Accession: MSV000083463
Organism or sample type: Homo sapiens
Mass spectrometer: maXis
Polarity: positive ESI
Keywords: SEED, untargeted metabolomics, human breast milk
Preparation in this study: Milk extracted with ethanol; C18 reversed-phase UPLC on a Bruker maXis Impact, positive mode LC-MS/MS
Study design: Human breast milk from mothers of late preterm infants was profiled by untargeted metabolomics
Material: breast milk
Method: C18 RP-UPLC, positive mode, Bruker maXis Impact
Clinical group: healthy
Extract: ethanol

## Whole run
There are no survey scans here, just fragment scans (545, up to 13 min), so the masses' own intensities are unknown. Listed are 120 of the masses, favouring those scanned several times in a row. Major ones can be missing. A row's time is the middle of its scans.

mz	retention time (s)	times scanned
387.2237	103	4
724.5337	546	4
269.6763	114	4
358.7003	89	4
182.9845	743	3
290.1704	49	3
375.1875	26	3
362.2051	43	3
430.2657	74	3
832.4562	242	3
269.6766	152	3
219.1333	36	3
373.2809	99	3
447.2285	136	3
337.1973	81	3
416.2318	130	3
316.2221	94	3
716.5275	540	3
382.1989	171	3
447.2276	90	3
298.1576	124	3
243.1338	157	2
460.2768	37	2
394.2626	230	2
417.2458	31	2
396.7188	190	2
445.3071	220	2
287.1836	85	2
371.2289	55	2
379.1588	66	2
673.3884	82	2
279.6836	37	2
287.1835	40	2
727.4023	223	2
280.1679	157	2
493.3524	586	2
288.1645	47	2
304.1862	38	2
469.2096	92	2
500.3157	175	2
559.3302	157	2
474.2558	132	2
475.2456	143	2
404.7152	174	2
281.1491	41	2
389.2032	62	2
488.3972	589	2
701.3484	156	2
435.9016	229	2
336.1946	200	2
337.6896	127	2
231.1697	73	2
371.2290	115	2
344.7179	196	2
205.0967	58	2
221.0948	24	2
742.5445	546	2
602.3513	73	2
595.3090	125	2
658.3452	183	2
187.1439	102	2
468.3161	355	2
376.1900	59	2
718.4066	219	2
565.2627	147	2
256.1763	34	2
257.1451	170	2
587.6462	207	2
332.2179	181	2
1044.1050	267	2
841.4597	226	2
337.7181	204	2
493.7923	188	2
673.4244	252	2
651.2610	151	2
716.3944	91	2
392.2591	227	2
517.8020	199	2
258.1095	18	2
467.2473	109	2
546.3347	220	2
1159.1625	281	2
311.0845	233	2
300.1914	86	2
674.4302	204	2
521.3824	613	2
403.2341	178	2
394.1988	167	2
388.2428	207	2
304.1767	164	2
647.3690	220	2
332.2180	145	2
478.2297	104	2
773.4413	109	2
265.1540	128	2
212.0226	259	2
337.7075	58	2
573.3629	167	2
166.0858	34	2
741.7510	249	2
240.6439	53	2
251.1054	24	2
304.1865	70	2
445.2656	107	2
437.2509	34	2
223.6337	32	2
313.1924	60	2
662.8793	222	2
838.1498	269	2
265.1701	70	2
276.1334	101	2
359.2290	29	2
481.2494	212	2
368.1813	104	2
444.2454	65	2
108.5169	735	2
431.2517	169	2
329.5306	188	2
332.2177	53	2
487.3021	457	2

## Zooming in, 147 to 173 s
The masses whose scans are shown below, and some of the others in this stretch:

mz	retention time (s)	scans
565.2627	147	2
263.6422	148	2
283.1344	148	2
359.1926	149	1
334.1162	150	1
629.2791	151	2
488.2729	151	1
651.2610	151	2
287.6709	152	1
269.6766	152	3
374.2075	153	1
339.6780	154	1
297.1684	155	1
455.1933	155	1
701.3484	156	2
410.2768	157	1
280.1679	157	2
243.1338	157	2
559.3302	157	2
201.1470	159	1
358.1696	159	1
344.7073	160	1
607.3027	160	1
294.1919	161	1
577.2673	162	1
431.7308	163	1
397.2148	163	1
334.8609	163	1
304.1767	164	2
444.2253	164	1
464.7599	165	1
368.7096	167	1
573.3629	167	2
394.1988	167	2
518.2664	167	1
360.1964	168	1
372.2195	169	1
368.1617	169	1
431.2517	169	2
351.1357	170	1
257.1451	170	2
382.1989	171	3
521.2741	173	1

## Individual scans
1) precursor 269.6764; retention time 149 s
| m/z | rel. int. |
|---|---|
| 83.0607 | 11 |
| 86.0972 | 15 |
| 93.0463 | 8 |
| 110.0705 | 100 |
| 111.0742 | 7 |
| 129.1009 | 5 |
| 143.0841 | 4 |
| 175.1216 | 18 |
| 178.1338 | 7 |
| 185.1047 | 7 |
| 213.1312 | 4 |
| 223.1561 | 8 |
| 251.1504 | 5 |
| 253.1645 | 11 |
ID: Formula: undetermined. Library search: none.

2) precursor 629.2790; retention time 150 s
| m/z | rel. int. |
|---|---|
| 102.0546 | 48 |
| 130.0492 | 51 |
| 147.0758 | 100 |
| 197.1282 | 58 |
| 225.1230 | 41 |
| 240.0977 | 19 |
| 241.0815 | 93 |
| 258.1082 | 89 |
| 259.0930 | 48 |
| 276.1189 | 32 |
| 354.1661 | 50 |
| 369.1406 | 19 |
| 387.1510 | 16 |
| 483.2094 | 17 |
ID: By mass alone: 147.0758 C5H11N2O3+, 130.0492 C5H8NO3+, 102.0546 C4H8NO2+. Formula: undetermined. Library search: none.

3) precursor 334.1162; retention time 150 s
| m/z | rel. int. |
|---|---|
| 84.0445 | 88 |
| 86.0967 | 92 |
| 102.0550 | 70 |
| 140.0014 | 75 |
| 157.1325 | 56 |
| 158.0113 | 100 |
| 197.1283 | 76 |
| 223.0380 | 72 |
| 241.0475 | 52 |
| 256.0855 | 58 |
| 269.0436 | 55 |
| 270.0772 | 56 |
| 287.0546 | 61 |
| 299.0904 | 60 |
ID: By mass alone: 102.0550 C4H8NO2+, 86.0967 C5H12N+, 84.0445 C4H6NO+. Often a marker: 86.0967 (leucine or isoleucine immonium), 84.0445 (glutamate or glutamine fragment); isomers are possible. Formula: undetermined. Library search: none.

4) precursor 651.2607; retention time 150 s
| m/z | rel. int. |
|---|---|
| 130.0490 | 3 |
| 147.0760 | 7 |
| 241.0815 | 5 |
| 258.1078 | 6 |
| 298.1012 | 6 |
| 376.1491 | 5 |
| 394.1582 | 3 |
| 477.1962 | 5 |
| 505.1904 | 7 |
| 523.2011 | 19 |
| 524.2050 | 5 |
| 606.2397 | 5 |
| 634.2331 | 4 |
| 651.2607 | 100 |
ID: Neutral losses: NH3 to 634.2331, CH3NO to 606.2397. By mass alone: 147.0760 C5H11N2O3+, 130.0490 C5H8NO3+. Formula candidates: C28H39N6O12+, score 0.14. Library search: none.

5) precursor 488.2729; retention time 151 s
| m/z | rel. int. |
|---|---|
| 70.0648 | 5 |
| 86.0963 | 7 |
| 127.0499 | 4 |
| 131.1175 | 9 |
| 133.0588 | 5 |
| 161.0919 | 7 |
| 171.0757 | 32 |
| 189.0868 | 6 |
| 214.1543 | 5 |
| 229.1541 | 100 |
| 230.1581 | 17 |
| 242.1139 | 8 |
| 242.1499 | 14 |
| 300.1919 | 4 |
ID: By mass alone: 171.0757 C7H11N2O3+, 86.0963 C5H12N+. Formula: undetermined. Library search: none.

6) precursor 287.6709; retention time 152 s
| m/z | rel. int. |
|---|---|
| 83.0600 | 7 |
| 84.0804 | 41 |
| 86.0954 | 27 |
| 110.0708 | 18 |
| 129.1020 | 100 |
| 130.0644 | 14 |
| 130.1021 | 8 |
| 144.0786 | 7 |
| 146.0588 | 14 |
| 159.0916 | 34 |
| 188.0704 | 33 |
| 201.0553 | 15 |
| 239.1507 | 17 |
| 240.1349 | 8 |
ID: By mass alone: 86.0954 C5H12N+, 84.0804 C5H10N+, 83.0600 C4H7N2+. Often a marker: 86.0954 (leucine or isoleucine immonium), 84.0804 (lysine or pipecolate immonium); isomers are possible. Formula: undetermined. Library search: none.

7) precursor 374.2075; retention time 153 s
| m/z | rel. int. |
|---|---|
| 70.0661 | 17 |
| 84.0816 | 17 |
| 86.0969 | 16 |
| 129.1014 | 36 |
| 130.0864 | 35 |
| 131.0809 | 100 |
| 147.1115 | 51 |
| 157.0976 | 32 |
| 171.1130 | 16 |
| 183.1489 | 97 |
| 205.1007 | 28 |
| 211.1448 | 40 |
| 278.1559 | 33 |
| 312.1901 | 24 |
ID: By mass alone: 147.1115 C6H15N2O2+, 131.0809 C5H11N2O2+, 130.0864 C6H12NO2+, 86.0969 C5H12N+. Often a marker: 86.0969 (leucine or isoleucine immonium); isomers are possible. Formula candidates: C20H28N3O4+, score 0.19. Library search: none.

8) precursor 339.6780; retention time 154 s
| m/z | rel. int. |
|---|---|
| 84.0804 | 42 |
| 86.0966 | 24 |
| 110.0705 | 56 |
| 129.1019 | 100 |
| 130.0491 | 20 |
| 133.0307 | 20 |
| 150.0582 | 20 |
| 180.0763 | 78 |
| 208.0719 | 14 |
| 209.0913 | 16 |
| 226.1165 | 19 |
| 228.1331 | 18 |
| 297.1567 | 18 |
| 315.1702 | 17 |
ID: By mass alone: 130.0491 C5H8NO3+, 110.0705 C5H8N3+, 86.0966 C5H12N+, 84.0804 C5H10N+. Often a marker: 110.0705 (histidine immonium), 86.0966 (leucine or isoleucine immonium), 84.0804 (lysine or pipecolate immonium); isomers are possible. Formula: undetermined. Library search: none.

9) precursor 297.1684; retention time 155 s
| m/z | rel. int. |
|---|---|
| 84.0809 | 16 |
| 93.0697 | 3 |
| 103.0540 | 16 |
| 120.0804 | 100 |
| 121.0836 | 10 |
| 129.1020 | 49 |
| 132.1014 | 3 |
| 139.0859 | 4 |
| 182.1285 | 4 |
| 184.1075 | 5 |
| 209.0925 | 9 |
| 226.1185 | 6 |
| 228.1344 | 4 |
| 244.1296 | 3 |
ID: By mass alone: 120.0804 C8H10N+, 103.0540 C8H7+, 84.0809 C5H10N+. Often a marker: 120.0804 (phenylalanine immonium), 84.0809 (lysine or pipecolate immonium); isomers are possible. Formula: undetermined. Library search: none.

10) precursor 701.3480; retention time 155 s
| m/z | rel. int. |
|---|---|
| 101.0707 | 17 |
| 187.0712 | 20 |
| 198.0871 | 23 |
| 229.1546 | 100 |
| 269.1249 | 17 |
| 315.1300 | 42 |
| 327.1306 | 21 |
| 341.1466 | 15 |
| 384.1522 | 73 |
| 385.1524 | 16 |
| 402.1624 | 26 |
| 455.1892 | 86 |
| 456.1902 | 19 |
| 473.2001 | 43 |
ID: Ion C29H49N8O12+, likely [M+H]+ of C29H48N8O12; structure open. Likely class: Polypeptides.
Structure candidates for C29H48N8O12 [M+H]+, most likely first: CC(C)CC(NC(=O)C1CCCN1C(=O)C(C)NC(=O)C(CO)NC(=O)C(CCC(N)=O)NC(=O)C(C)NC(=O)C(N)CC(=O)O)C(=O)O: 30%; something else: 70%
Peak assignments: 101.0707 = C4H9N2O+; 198.0871 = C8H12N3O3+; 229.1546 = C11H21N2O3+

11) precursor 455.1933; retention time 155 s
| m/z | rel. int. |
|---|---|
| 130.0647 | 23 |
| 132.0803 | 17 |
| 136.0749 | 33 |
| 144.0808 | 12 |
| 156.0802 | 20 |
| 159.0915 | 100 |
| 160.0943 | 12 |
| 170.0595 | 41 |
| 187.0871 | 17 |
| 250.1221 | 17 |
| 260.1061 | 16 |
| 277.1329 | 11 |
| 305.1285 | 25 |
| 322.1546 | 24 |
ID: Likely NC(Cc1c[nH]c2ccccc12)C(=O)NC(Cc1ccc(O)cc1)C(=O)NC(CO)C(=O)O or a close isomer (C23H26N4O6, [M+H]+). Likely class: Polypeptides.
Peak assignments: 130.0647 = C9H8N+; 132.0803 = C9H10N+; 136.0749 = C8H10NO+; 144.0808 = C10H10N+; 156.0802 = C11H10N+; 159.0915 = C10H11N2+; 170.0595 = C11H8NO+; 187.0871 = C11H11N2O+; 250.1221 = C17H16NO+; 260.1061 = C18H14NO+ loss of C5H13N3O5; 277.1329 = C18H17N2O+ loss of C5H10N2O5; 305.1285 = C19H17N2O2+ loss of C4H10N2O4; 322.1546 = C19H20N3O2+ loss of C4H7NO4

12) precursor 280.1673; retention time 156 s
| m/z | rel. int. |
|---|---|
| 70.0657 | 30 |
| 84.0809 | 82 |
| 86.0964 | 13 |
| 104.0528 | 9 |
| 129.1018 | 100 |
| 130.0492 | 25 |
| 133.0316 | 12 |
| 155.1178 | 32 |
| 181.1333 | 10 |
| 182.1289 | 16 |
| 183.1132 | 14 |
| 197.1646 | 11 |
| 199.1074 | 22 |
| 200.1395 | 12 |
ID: By mass alone: 155.1178 C8H15N2O+, 86.0964 C5H12N+, 84.0809 C5H10N+, 70.0657 C4H8N+. Often a marker: 84.0809 (lysine or pipecolate immonium), 70.0657 (proline immonium); isomers are possible. Formula: undetermined. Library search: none.

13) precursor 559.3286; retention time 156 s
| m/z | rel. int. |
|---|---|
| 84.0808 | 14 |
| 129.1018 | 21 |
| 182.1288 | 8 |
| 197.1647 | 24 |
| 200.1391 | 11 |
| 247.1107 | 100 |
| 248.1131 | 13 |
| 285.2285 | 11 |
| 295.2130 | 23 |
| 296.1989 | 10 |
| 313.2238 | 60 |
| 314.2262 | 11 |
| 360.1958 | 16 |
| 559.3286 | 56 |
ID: Ion C25H47N6O6S+, likely [M+H]+ of C25H46N6O6S; structure open. Likely class: Polypeptides.
Structure candidates for C25H46N6O6S [M+H]+, most likely first: CSCCC(NC(=O)C1CCCN1C(=O)C(CC(C)C)NC(=O)C(CCCCN)NC(=O)C(C)N)C(=O)O (in silico): 4%; CSCCC(NC(=O)C1CCCN1C(=O)C(CC(C)C)NC(=O)C(C)NC(=O)C(N)CCCCN)C(=O)O (in silico): 4%; CCC(C)C(NC(=O)C(C)NC(=O)C(N)CCCCN)C(=O)N1CCCC1C(=O)NC(CCSC)C(=O)O (in silico): 3%; something else: 89%
Peak assignments: 84.0808 = C5H10N+; 182.1288 = C9H16N3O+; 197.1647 = C11H21N2O+; 200.1391 = C9H18N3O2+; 285.2285 = C14H29N4O2+; 295.2130 = C15H27N4O2+; 559.3286 = precursor

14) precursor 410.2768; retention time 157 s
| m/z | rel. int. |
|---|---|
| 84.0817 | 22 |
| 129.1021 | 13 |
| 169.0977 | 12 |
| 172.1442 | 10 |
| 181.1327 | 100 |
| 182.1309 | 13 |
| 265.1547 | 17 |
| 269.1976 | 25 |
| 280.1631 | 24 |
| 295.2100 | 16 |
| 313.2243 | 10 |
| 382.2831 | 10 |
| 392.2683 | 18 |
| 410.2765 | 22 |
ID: Ion C20H36N5O4+, likely [M+H]+ of C20H35N5O4; structure open.
Peak assignments: 172.1442 = C8H18N3O+; 181.1327 = C10H17N2O+; 265.1547 = C14H21N2O3+ loss of C6H15N3O; 280.1631 = C14H22N3O3+ loss of C6H14N2O; 295.2100 = C15H27N4O2+ loss of C5H9NO2; 410.2765 = precursor

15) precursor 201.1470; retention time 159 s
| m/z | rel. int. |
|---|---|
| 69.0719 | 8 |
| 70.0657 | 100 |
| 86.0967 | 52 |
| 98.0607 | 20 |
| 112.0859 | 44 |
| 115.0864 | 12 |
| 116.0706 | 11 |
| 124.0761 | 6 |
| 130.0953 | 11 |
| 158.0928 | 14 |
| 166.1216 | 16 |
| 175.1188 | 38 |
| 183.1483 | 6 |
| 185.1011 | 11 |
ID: Formula: undetermined. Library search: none.

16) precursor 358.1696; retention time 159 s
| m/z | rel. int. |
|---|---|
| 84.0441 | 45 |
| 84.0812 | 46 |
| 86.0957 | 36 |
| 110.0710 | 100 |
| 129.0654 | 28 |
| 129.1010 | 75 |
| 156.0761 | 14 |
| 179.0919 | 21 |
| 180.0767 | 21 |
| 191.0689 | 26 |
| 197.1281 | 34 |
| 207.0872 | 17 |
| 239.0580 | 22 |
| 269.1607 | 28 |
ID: By mass alone: 129.0654 C5H9N2O2+, 86.0957 C5H12N+, 84.0812 C5H10N+, 84.0441 C4H6NO+. Often a marker: 86.0957 (leucine or isoleucine immonium), 84.0812 (lysine or pipecolate immonium), 84.0441 (glutamate or glutamine fragment); isomers are possible. Formula: undetermined. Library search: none.

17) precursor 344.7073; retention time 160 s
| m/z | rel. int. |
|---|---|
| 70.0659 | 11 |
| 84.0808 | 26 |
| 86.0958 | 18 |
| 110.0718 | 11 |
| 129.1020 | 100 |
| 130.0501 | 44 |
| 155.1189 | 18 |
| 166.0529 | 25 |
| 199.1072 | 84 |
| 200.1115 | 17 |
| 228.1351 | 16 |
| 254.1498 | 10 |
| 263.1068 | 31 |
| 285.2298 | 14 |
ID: By mass alone: 130.0501 C5H8NO3+, 86.0958 C5H12N+, 84.0808 C5H10N+. Often a marker: 86.0958 (leucine or isoleucine immonium), 84.0808 (lysine or pipecolate immonium); isomers are possible. Formula: undetermined. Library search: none.

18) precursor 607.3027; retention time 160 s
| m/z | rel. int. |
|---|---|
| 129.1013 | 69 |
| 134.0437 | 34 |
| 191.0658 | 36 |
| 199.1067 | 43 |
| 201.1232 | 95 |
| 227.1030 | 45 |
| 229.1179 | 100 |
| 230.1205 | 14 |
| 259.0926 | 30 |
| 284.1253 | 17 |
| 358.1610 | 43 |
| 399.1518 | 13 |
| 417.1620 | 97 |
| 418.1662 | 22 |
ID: Formula: undetermined. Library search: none.

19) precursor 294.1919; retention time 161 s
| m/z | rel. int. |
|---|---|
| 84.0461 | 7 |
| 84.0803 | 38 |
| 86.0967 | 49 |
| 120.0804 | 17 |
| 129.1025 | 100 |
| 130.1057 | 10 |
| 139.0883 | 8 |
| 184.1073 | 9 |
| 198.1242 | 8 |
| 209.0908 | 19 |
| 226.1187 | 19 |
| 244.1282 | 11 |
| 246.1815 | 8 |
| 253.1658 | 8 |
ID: By mass alone: 120.0804 C8H10N+, 86.0967 C5H12N+, 84.0803 C5H10N+. Often a marker: 120.0804 (phenylalanine immonium), 86.0967 (leucine or isoleucine immonium), 84.0803 (lysine or pipecolate immonium); isomers are possible. Formula: undetermined. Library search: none.

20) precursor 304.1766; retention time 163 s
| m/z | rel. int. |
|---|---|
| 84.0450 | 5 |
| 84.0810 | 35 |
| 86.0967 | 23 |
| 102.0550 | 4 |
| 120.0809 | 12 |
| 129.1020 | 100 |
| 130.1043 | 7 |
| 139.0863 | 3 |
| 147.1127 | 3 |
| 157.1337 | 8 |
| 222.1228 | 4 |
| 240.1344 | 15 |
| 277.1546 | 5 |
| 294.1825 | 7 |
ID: Ion formula probably C15H22N5O2+. This spectrum alone may not be enough to confirm it.
Structure candidates for C15H21N5O2 [M+H]+, most likely first: N=C(N)NCCCC1NC(=O)C(Cc2ccccc2)NC1=O: 31%; something else: 69%
Peak assignments: 84.0450 = C4H6NO+; 84.0810 = C5H10N+; 86.0967 = C5H12N+; 102.0550 = C4H8NO2+; 120.0809 = C8H10N+ loss of C7H12N4O2; 157.1337 = C8H17N2O+ loss of C7H5N3O

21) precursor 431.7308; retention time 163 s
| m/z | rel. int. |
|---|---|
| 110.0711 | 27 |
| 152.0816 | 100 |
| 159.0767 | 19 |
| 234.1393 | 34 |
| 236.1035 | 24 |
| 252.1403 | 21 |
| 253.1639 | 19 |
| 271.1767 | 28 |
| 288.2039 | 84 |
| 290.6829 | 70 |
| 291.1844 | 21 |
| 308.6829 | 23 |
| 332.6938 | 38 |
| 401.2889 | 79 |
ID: Formula: undetermined. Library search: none.

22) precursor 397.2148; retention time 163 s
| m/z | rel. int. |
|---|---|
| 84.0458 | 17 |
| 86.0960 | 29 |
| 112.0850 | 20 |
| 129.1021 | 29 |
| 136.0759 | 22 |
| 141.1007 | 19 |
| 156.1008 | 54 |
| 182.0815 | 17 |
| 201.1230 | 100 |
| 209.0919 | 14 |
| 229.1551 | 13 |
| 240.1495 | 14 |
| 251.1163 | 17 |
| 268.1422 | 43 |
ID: By mass alone: 136.0759 C8H10NO+, 86.0960 C5H12N+. Often a marker: 136.0759 (tyrosine immonium), 86.0960 (leucine or isoleucine immonium); isomers are possible. Formula candidates: C20H33N2O4S+, score 0.19. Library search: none.

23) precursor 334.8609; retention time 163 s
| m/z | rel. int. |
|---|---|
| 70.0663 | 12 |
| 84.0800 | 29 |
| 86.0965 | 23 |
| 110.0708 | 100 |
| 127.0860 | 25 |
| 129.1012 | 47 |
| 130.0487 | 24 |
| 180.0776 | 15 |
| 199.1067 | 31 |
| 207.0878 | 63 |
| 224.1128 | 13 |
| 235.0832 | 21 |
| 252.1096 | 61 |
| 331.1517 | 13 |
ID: By mass alone: 130.0487 C5H8NO3+, 86.0965 C5H12N+, 84.0800 C5H10N+. Often a marker: 86.0965 (leucine or isoleucine immonium), 84.0800 (lysine or pipecolate immonium); isomers are possible. Formula: undetermined. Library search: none.

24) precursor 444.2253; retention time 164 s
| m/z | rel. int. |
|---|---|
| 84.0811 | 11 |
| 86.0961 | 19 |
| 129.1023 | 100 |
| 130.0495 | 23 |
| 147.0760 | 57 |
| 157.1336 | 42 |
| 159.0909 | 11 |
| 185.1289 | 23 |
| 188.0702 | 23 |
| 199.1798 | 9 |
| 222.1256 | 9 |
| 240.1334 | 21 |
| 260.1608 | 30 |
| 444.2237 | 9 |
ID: By mass alone: 159.0909 C10H11N2+, 157.1336 C8H17N2O+, 130.0495 C5H8NO3+, 86.0961 C5H12N+, 84.0811 C5H10N+. Often a marker: 86.0961 (leucine or isoleucine immonium); isomers are possible. Formula: undetermined. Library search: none.

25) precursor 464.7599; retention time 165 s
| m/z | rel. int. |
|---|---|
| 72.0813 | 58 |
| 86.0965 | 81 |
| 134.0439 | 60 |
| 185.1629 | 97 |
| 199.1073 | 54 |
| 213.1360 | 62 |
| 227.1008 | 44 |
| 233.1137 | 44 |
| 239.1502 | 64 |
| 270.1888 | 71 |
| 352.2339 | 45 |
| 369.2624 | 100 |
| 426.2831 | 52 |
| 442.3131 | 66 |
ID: By mass alone: 86.0965 C5H12N+, 72.0813 C4H10N+. Often a marker: 86.0965 (leucine or isoleucine immonium); isomers are possible. Formula: undetermined. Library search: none.

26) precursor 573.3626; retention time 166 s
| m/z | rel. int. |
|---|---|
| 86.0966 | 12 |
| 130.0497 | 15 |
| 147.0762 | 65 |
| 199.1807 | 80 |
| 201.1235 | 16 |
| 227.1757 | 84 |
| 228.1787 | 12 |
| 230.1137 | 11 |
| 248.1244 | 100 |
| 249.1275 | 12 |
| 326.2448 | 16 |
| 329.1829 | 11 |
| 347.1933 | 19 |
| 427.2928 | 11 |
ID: Tentatively CCC(C)C(NC(=O)C(N)CC(C)C)C(=O)NC(C(=O)NC(C(=O)NC(CCC(N)=O)C(=O)O)C(C)O)C(C)C or a related isomer (C26H48N6O8, [M+H]+).
Structure candidates for C26H48N6O8 [M+H]+, most likely first: CCC(C)C(NC(=O)C(N)CC(C)C)C(=O)NC(C(=O)NC(C(=O)NC(CCC(N)=O)C(=O)O)C(C)O)C(C)C: 25%; something else: 75%
Peak assignments: 86.0966 = C5H12N+; 130.0497 = C5H8NO3+; 147.0762 = C5H11N2O3+; 199.1807 = C11H23N2O+; 201.1235 = C9H17N2O3+; 227.1757 = C12H23N2O2+; 230.1137 = C9H16N3O4+

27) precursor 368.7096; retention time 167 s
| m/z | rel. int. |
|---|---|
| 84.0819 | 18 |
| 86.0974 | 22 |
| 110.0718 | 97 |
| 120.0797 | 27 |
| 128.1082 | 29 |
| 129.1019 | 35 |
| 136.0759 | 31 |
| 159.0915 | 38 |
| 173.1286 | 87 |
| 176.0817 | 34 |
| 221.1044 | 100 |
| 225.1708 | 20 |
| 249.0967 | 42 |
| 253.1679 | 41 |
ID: By mass alone: 136.0759 C8H10NO+, 120.0797 C8H10N+. Often a marker: 136.0759 (tyrosine immonium), 120.0797 (phenylalanine immonium); isomers are possible. Formula: undetermined. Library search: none.

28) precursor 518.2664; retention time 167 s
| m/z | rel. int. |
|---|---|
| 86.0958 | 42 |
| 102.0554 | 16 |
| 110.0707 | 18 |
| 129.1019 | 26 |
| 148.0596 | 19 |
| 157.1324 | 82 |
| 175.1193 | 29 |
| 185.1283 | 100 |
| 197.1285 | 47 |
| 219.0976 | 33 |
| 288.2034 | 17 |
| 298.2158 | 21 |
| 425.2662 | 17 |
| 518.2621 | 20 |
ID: By mass alone: 110.0707 C5H8N3+, 102.0554 C4H8NO2+, 86.0958 C5H12N+. Often a marker: 110.0707 (histidine immonium), 86.0958 (leucine or isoleucine immonium); isomers are possible. Formula: undetermined. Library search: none.

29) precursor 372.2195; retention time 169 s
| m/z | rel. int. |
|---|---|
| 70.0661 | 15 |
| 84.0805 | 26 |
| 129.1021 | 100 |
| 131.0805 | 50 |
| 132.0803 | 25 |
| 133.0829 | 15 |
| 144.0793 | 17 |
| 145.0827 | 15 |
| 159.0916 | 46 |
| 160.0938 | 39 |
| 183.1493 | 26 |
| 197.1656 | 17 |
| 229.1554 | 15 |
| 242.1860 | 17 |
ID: By mass alone: 132.0803 C9H10N+, 131.0805 C5H11N2O2+, 84.0805 C5H10N+. Often a marker: 84.0805 (lysine or pipecolate immonium); isomers are possible. Formula: undetermined. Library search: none.

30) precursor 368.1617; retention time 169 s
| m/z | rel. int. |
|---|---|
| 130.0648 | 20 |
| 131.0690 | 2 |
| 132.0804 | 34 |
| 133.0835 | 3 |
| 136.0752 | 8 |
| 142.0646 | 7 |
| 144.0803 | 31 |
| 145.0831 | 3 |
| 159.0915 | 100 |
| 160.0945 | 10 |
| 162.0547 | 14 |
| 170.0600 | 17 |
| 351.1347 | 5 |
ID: Likely Tryptophyltyrosine, NC(Cc1c[nH]c2ccccc12)C(=O)NC(Cc1ccc(O)cc1)C(=O)O or a close isomer (C20H21N3O4, [M+H]+). Likely class: Carboxylic acids and derivatives.
Peak assignments: 130.0648 = C9H8N+; 132.0804 = C9H10N+; 136.0752 = C8H10NO+; 142.0646 = C10H8N+; 144.0803 = C10H10N+; 159.0915 = C10H11N2+; 162.0547 = C9H8NO2+; 170.0600 = C11H8NO+ loss of C9H14N2O3; 351.1347 = C20H19N2O4+ loss of NH3

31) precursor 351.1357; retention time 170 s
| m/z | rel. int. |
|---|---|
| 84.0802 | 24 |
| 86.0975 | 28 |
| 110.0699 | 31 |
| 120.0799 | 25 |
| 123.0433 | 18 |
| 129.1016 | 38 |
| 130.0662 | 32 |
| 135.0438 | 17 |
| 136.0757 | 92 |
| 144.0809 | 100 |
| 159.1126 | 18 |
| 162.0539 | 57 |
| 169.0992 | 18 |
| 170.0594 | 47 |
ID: Comes out with scan 30, and the two masses fit one molecule, C20H21N3O4, as [M+H]+ there and [M+H-NH3]+ here. From this scan alone: By mass alone: 144.0809 C10H10N+, 136.0757 C8H10NO+, 120.0799 C8H10N+, 84.0802 C5H10N+. Often a marker: 136.0757 (tyrosine immonium), 120.0799 (phenylalanine immonium), 84.0802 (lysine or pipecolate immonium); isomers are possible. Formula: undetermined. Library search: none.

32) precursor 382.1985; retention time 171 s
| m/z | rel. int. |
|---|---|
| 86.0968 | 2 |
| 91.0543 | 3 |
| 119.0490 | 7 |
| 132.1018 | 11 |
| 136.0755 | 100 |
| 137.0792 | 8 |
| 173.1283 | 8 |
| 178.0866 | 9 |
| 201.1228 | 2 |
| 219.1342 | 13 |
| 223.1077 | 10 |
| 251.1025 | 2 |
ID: Ion C18H28N3O6+, likely [M+H]+ of C18H27N3O6; structure open. Likely class: Polypeptides.
Peak assignments: 119.0490 = C8H7O+; 132.1018 = C6H14NO2+; 136.0755 = C8H10NO+; 173.1283 = C8H17N2O2+; 178.0866 = C10H12NO2+; 219.1342 = C9H19N2O4+ loss of C9H9NO2; 223.1077 = C11H15N2O3+ loss of C7H13NO3

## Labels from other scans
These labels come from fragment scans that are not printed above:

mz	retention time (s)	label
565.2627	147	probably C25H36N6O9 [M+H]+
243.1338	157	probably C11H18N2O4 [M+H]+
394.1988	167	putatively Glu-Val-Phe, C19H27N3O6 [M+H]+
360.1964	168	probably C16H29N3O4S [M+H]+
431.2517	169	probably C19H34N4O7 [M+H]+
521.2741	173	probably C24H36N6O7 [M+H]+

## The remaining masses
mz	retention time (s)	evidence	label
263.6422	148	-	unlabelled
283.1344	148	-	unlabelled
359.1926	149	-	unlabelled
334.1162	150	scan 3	unlabelled
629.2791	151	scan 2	unlabelled
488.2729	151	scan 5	unlabelled
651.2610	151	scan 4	unlabelled
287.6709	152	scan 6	unlabelled
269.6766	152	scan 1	unlabelled
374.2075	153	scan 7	unlabelled
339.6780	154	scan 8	unlabelled
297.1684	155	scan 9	unlabelled
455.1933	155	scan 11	likely NC(Cc1c[nH]c2ccccc12)C(=O)NC(Cc1ccc(O)cc1)C(=O)NC(CO)C(=O)O or an isomer, C23H26N4O6 [M+H]+
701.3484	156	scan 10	probably C29H48N8O12 [M+H]+
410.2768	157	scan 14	probably C20H35N5O4 [M+H]+
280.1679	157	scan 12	unlabelled
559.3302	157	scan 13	probably C25H46N6O6S [M+H]+
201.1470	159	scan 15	unlabelled
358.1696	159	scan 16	unlabelled
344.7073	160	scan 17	unlabelled
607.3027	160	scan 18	unlabelled
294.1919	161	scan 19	unlabelled
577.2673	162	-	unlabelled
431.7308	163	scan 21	unlabelled
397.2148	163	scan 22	unlabelled
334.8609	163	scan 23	unlabelled
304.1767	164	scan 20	tentatively C15H22N5O2+
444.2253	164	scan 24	unlabelled
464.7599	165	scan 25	unlabelled
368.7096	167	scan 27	unlabelled
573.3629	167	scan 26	tentatively CCC(C)C(NC(=O)C(N)CC(C)C)C(=O)NC(C(=O)NC(C(=O)NC(CCC(N)=O)C(=O)O)C(C)O)C(C)C or an isomer, C26H48N6O8 [M+H]+
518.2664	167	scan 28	unlabelled
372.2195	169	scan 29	unlabelled
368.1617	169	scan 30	likely Tryptophyltyrosine or an isomer, C20H21N3O4 [M+H]+
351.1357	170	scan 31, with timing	probably [M+H-NH3]+ of the molecule that gives 368.1617 (likely Tryptophyltyrosine or an isomer)
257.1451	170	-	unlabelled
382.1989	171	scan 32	probably C18H27N3O6 [M+H]+

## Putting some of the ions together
- At 169 s, 2 masses probably come from one molecule, likely Tryptophyltyrosine or an isomer (C20H21N3O4): 368.1617 [M+H]+ and 351.1357 [M+H-NH3]+.